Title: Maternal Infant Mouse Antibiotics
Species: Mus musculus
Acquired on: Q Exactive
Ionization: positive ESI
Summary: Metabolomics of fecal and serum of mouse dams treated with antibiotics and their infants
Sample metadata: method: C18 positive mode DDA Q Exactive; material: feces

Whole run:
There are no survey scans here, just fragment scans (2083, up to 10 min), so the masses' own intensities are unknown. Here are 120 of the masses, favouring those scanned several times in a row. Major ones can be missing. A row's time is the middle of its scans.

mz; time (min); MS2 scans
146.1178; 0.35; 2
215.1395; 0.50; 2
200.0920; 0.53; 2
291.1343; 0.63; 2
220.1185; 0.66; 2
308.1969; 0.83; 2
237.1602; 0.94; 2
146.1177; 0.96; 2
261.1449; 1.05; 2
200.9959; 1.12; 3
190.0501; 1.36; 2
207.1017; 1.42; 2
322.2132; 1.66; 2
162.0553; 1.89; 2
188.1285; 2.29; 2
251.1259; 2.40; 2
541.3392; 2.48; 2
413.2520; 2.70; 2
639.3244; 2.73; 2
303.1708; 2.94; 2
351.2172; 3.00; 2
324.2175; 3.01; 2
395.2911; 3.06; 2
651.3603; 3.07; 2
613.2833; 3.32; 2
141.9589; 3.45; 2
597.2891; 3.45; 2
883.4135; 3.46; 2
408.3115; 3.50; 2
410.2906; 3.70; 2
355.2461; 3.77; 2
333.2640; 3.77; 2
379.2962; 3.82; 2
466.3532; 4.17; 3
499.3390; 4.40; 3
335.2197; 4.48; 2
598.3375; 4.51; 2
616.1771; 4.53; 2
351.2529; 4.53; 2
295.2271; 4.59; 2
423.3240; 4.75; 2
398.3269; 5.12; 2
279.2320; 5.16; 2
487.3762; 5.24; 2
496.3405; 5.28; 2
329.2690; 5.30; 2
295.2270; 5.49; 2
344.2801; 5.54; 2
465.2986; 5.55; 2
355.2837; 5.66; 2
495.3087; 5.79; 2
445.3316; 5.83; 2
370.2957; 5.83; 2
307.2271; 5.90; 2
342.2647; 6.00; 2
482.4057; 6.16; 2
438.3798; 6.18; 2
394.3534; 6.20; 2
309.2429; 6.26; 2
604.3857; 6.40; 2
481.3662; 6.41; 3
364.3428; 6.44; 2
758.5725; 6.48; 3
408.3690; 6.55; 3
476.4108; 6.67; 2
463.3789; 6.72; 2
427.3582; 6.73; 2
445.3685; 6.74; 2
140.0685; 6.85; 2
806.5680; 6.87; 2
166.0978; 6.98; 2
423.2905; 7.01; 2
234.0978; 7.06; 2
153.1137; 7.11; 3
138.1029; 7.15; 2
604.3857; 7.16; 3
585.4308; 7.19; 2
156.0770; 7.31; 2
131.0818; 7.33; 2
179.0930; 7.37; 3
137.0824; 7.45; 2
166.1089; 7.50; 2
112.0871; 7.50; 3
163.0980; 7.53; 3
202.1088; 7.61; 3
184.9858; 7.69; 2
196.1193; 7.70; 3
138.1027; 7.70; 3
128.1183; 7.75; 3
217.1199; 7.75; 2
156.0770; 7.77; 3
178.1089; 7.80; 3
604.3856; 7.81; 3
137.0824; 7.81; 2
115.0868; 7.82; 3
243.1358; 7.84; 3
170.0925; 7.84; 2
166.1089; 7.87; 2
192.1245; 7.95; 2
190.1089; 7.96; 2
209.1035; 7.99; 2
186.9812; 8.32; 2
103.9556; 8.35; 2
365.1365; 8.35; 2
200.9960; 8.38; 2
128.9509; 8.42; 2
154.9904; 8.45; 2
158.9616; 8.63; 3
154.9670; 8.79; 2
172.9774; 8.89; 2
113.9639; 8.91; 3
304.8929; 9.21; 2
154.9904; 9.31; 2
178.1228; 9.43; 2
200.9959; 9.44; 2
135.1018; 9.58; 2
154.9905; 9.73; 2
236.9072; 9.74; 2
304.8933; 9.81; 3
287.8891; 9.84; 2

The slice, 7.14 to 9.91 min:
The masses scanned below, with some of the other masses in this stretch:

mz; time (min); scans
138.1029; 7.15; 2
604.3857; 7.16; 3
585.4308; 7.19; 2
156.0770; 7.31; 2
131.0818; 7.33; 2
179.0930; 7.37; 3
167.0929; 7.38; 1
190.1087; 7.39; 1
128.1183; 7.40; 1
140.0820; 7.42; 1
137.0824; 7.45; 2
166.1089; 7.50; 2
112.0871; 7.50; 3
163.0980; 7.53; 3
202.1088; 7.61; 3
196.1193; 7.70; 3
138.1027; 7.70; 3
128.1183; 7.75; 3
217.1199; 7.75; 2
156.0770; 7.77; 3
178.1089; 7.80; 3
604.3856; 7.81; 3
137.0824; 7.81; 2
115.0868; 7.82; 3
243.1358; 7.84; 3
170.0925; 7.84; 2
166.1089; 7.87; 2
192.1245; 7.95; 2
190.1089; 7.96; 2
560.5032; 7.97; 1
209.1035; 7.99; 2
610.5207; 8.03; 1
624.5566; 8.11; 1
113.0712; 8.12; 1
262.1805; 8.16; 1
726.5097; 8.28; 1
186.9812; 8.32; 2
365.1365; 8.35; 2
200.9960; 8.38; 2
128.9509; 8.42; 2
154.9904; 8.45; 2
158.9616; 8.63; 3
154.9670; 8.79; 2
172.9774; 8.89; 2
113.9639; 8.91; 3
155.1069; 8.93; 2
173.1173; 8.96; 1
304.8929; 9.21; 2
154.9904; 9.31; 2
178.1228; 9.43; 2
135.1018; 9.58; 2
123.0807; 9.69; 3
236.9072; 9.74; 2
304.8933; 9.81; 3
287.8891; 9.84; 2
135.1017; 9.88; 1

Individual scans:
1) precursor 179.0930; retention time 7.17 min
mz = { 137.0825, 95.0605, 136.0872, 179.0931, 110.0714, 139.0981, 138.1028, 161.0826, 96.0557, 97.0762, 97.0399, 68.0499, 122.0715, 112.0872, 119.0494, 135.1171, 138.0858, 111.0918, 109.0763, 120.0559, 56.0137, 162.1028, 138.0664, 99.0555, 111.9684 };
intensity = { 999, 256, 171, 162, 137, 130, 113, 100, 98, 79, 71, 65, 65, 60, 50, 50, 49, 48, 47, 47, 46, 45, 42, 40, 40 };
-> The ion is C8H11N4O+. (p = 0.96)

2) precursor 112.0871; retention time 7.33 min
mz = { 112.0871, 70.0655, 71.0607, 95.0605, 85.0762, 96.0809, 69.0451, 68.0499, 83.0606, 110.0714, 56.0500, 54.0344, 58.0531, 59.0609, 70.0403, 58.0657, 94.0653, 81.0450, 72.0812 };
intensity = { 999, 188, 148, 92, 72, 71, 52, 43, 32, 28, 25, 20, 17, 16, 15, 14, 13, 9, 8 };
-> The ion is C5H10N3+. (p = 1.00)

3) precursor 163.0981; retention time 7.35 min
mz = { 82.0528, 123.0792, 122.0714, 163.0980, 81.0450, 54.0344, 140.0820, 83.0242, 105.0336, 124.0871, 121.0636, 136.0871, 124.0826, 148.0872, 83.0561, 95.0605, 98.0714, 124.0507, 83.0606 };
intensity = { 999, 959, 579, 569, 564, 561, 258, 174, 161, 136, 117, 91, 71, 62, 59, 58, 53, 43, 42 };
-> Fragment formulas: 136.0871 C7H10N3+, 124.0871 C6H10N3+, 122.0714 C6H8N3+, 95.0605 C5H7N2+, 81.0450 C4H5N2+, 54.0344 C3H4N+. The ion is C8H11N4+. (p = 1.00)

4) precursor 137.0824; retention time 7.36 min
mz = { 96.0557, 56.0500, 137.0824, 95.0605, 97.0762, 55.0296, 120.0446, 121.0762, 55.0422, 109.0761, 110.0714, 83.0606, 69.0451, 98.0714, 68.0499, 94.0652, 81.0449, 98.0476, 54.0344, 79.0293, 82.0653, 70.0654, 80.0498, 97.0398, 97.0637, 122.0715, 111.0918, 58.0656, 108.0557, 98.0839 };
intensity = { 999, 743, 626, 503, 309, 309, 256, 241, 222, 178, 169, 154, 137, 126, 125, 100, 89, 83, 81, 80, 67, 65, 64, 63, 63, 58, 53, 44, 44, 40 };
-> The ion is C6H9N4+. (p = 0.96)

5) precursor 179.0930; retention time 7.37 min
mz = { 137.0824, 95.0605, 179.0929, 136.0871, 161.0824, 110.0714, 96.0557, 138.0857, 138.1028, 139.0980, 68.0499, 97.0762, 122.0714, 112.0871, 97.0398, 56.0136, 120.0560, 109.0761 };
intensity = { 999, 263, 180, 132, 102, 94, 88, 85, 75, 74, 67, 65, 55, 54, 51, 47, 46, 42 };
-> The ion is C8H11N4O+. (p = 0.96)

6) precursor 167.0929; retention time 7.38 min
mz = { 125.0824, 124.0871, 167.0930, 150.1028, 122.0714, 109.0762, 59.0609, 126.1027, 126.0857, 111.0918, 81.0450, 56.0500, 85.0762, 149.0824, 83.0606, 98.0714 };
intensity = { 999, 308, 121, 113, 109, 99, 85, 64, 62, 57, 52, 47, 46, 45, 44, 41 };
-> The ion is C7H11N4O+. (p = 0.98) Likely class: Organonitrogen compounds.

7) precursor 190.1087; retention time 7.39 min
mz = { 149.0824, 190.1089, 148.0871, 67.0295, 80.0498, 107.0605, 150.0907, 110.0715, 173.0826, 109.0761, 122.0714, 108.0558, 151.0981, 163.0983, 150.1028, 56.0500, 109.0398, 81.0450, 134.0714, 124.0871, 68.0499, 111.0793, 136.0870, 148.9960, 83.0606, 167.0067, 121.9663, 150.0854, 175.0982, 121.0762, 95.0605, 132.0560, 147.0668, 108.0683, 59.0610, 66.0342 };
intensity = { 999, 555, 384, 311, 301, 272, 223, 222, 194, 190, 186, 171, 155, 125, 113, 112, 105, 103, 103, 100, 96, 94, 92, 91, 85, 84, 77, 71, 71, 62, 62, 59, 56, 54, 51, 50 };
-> Fragment formulas: 149.0824 C7H9N4+, 148.0871 C8H10N3+, 110.0715 C5H8N3+, 107.0605 C6H7N2+, 80.0498 C5H6N+, 67.0295 C3H3N2+. The ion is C9H12N5+. (p = 0.99)

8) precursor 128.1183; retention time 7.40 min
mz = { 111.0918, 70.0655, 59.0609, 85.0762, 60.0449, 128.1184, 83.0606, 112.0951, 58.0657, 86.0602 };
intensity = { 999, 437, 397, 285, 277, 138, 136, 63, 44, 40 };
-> The ion is C6H14N3+. (p = 1.00).
Candidates for C6H13N3 [M+H]+, with the chance of each:
  2-(2-methyl-4,5-dihydroimidazol-1-yl)ethanamine, CC1=NCCN1CCN 0.10
  something else 0.90

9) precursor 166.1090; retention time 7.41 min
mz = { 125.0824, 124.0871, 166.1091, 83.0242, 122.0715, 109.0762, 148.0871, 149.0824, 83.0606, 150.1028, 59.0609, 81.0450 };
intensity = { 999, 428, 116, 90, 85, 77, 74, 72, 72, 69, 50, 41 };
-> The ion is C7H12N5+. (p = 1.00)

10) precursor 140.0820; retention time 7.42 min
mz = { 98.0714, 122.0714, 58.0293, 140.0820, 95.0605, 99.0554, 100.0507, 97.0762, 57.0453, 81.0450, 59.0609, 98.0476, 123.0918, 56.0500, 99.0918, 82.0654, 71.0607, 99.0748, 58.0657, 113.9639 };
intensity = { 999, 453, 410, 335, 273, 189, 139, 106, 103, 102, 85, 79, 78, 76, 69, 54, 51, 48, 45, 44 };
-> Fragments: 122.0714 C6H8N3+, 98.0714 C4H8N3+. The ion is C6H10N3O+. (p = 0.99)

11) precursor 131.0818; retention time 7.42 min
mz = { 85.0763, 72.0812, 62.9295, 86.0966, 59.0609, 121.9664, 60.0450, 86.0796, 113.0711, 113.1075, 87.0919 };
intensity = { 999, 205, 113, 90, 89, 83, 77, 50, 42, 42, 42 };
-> C5H11N2O2+; most likely C5H10N2O2 as [M+H]+. No structure assigned. (p = 0.92)

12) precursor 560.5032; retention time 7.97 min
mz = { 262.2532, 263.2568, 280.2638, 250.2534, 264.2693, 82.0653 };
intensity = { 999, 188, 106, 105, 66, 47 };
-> C36H66NO3+; most likely C36H65NO3 as [M+H]+. No structure assigned. (p = 0.94) Likely class: Sphingolipids.

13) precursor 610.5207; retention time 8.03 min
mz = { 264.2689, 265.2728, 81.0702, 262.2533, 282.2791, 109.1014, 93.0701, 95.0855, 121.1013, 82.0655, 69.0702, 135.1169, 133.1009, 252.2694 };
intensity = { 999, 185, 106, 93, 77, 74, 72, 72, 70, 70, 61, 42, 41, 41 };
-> Tentative composition C40H68NO3+. (p = 0.55)

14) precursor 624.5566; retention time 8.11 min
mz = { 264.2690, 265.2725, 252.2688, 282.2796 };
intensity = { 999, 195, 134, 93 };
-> Tentative composition C38H74NO5+. (p = 0.86) Likely class: Sphingolipids.

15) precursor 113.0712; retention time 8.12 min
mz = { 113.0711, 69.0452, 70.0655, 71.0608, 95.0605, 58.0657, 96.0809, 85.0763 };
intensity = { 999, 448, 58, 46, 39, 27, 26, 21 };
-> Fragments: 70.0655 C4H8N+, 69.0452 C3H5N2+. The ion is C5H9N2O+. (p = 1.00)

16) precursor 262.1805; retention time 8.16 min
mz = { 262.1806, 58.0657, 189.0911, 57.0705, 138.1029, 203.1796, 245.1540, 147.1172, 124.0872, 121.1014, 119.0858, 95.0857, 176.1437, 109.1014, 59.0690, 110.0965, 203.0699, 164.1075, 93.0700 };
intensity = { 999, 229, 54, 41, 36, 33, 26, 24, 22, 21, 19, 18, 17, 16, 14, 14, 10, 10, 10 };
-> The ion is C16H24NO2+. (p = 1.00)

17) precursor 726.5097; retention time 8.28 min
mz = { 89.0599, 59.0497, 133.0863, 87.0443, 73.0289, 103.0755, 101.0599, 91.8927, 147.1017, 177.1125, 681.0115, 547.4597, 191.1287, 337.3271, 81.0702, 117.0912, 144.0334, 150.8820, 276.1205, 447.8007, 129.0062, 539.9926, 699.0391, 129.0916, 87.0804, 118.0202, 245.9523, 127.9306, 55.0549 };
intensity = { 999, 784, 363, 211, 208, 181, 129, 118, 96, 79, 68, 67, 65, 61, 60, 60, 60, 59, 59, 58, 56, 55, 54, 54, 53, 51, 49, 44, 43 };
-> By mass alone: 133.0863 C6H13O3+, 89.0599 C4H9O2+, 87.0443 C4H7O2+, 73.0289 C3H5O2+, 59.0497 C3H7O+. Commonly read as 133.0863 (polyethylene glycol unit), 89.0599 (polyethylene glycol unit), though other structures fit. Tentative formulas, best first: C40H73NO8P+, score 0.15.

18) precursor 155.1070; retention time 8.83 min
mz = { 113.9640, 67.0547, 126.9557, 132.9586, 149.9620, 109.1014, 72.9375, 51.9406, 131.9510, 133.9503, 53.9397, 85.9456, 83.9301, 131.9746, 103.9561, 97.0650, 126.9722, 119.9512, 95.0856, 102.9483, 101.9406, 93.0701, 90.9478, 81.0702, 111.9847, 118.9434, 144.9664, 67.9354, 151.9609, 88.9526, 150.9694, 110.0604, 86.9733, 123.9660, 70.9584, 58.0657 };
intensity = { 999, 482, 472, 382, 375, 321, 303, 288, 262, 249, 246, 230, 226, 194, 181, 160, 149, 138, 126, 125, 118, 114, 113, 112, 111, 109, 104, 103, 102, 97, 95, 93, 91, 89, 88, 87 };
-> Losses from the precursor: CH2O2 to 109.1014, C2H4O2 to 95.0856. The ion is C9H15O2+. This scan alone may not settle the call. Some main peaks are unassigned, so the spectrum may be mixed.

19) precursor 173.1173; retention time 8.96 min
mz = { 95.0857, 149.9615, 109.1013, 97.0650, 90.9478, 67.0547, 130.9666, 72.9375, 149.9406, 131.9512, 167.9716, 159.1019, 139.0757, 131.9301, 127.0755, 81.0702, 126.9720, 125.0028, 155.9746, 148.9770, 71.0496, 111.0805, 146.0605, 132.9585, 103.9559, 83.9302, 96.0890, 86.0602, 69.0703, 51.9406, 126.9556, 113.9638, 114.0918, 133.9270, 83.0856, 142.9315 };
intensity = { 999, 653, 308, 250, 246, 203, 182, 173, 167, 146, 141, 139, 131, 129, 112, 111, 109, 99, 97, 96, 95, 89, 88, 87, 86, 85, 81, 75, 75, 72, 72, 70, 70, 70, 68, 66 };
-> Peaks explained: 109.1013 C8H13+, 95.0857 C7H11+. C9H17O3+; most likely C9H16O3 as [M+H]+. No structure assigned. (p = 0.94)

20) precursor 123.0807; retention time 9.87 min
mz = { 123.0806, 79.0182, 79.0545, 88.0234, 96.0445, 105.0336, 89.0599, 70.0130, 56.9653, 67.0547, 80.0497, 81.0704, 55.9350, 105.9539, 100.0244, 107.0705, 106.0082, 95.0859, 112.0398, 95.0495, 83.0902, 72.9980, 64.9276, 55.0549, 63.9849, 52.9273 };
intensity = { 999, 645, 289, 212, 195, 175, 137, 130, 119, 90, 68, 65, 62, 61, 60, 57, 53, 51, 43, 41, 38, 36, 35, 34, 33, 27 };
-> Assigned product ions: 81.0704 C6H9+, 79.0545 C6H7+, 79.0182 C5H3O+, 67.0547 C5H7+. C8H11O+; most likely C8H10O as [M+H]+. No structure assigned. (p = 0.99)

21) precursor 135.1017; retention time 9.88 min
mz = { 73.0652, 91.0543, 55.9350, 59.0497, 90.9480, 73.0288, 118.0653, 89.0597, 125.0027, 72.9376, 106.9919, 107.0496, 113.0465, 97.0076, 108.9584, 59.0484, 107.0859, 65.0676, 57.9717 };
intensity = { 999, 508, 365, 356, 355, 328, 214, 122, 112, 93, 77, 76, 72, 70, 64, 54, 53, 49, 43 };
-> Assigned ions: 89.0597 C4H9O2+, 73.0652 C4H9O+, 73.0288 C3H5O2+, 59.0497 C3H7O+, 59.0484 C3H7O+. C6H15O3+; most likely C6H14O3 as [M+H]+. No structure assigned. (p = 0.95) Likely class: Organooxygen compounds.

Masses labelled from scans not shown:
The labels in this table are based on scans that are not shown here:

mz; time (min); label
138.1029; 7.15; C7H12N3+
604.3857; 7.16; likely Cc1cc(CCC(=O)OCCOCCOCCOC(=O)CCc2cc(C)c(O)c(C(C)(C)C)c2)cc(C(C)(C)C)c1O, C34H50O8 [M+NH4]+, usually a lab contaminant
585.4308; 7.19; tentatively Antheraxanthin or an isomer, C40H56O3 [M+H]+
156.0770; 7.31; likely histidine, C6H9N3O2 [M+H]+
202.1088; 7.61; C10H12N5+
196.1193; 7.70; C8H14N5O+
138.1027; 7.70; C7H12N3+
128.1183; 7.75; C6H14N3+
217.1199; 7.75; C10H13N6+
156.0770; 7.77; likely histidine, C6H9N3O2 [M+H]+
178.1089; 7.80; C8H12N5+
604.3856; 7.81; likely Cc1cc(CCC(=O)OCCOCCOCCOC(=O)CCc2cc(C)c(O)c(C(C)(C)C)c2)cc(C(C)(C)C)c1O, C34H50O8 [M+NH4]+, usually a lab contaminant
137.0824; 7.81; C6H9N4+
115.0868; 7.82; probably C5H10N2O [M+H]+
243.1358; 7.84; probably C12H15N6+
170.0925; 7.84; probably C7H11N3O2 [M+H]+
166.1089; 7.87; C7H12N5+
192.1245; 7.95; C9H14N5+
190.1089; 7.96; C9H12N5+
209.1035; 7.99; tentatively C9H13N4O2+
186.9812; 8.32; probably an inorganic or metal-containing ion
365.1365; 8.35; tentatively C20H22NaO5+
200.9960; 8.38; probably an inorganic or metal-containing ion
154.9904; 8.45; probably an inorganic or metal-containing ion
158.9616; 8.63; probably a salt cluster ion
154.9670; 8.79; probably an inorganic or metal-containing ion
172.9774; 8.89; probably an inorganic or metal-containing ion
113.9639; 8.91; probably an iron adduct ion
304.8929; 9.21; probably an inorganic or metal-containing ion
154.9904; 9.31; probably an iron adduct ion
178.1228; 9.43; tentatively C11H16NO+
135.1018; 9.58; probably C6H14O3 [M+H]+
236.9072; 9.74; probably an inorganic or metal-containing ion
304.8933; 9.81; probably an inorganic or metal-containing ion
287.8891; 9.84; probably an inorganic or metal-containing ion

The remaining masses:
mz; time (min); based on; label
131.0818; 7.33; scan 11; probably C5H10N2O2 [M+H]+
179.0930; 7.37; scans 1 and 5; C8H11N4O+
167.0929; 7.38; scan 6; C7H11N4O+
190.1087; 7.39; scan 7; C9H12N5+
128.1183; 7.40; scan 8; C6H14N3+
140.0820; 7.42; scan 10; C6H10N3O+
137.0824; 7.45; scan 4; C6H9N4+
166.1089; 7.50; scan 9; C7H12N5+
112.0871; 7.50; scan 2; C5H10N3+
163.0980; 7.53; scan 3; C8H11N4+
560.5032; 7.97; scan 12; probably C36H65NO3 [M+H]+
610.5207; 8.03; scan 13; tentatively C40H68NO3+
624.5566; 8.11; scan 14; tentatively C38H74NO5+
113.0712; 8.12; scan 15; C5H9N2O+
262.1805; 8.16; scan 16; C16H24NO2+
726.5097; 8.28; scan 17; not assigned
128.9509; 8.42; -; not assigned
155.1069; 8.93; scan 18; probably C9H15O2+ (the spectrum may be mixed)
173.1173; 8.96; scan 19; probably C9H16O3 [M+H]+
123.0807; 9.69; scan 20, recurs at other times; probably C8H10O [M+H]+ (perhaps background, or a peak's tail)
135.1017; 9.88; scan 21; probably C6H14O3 [M+H]+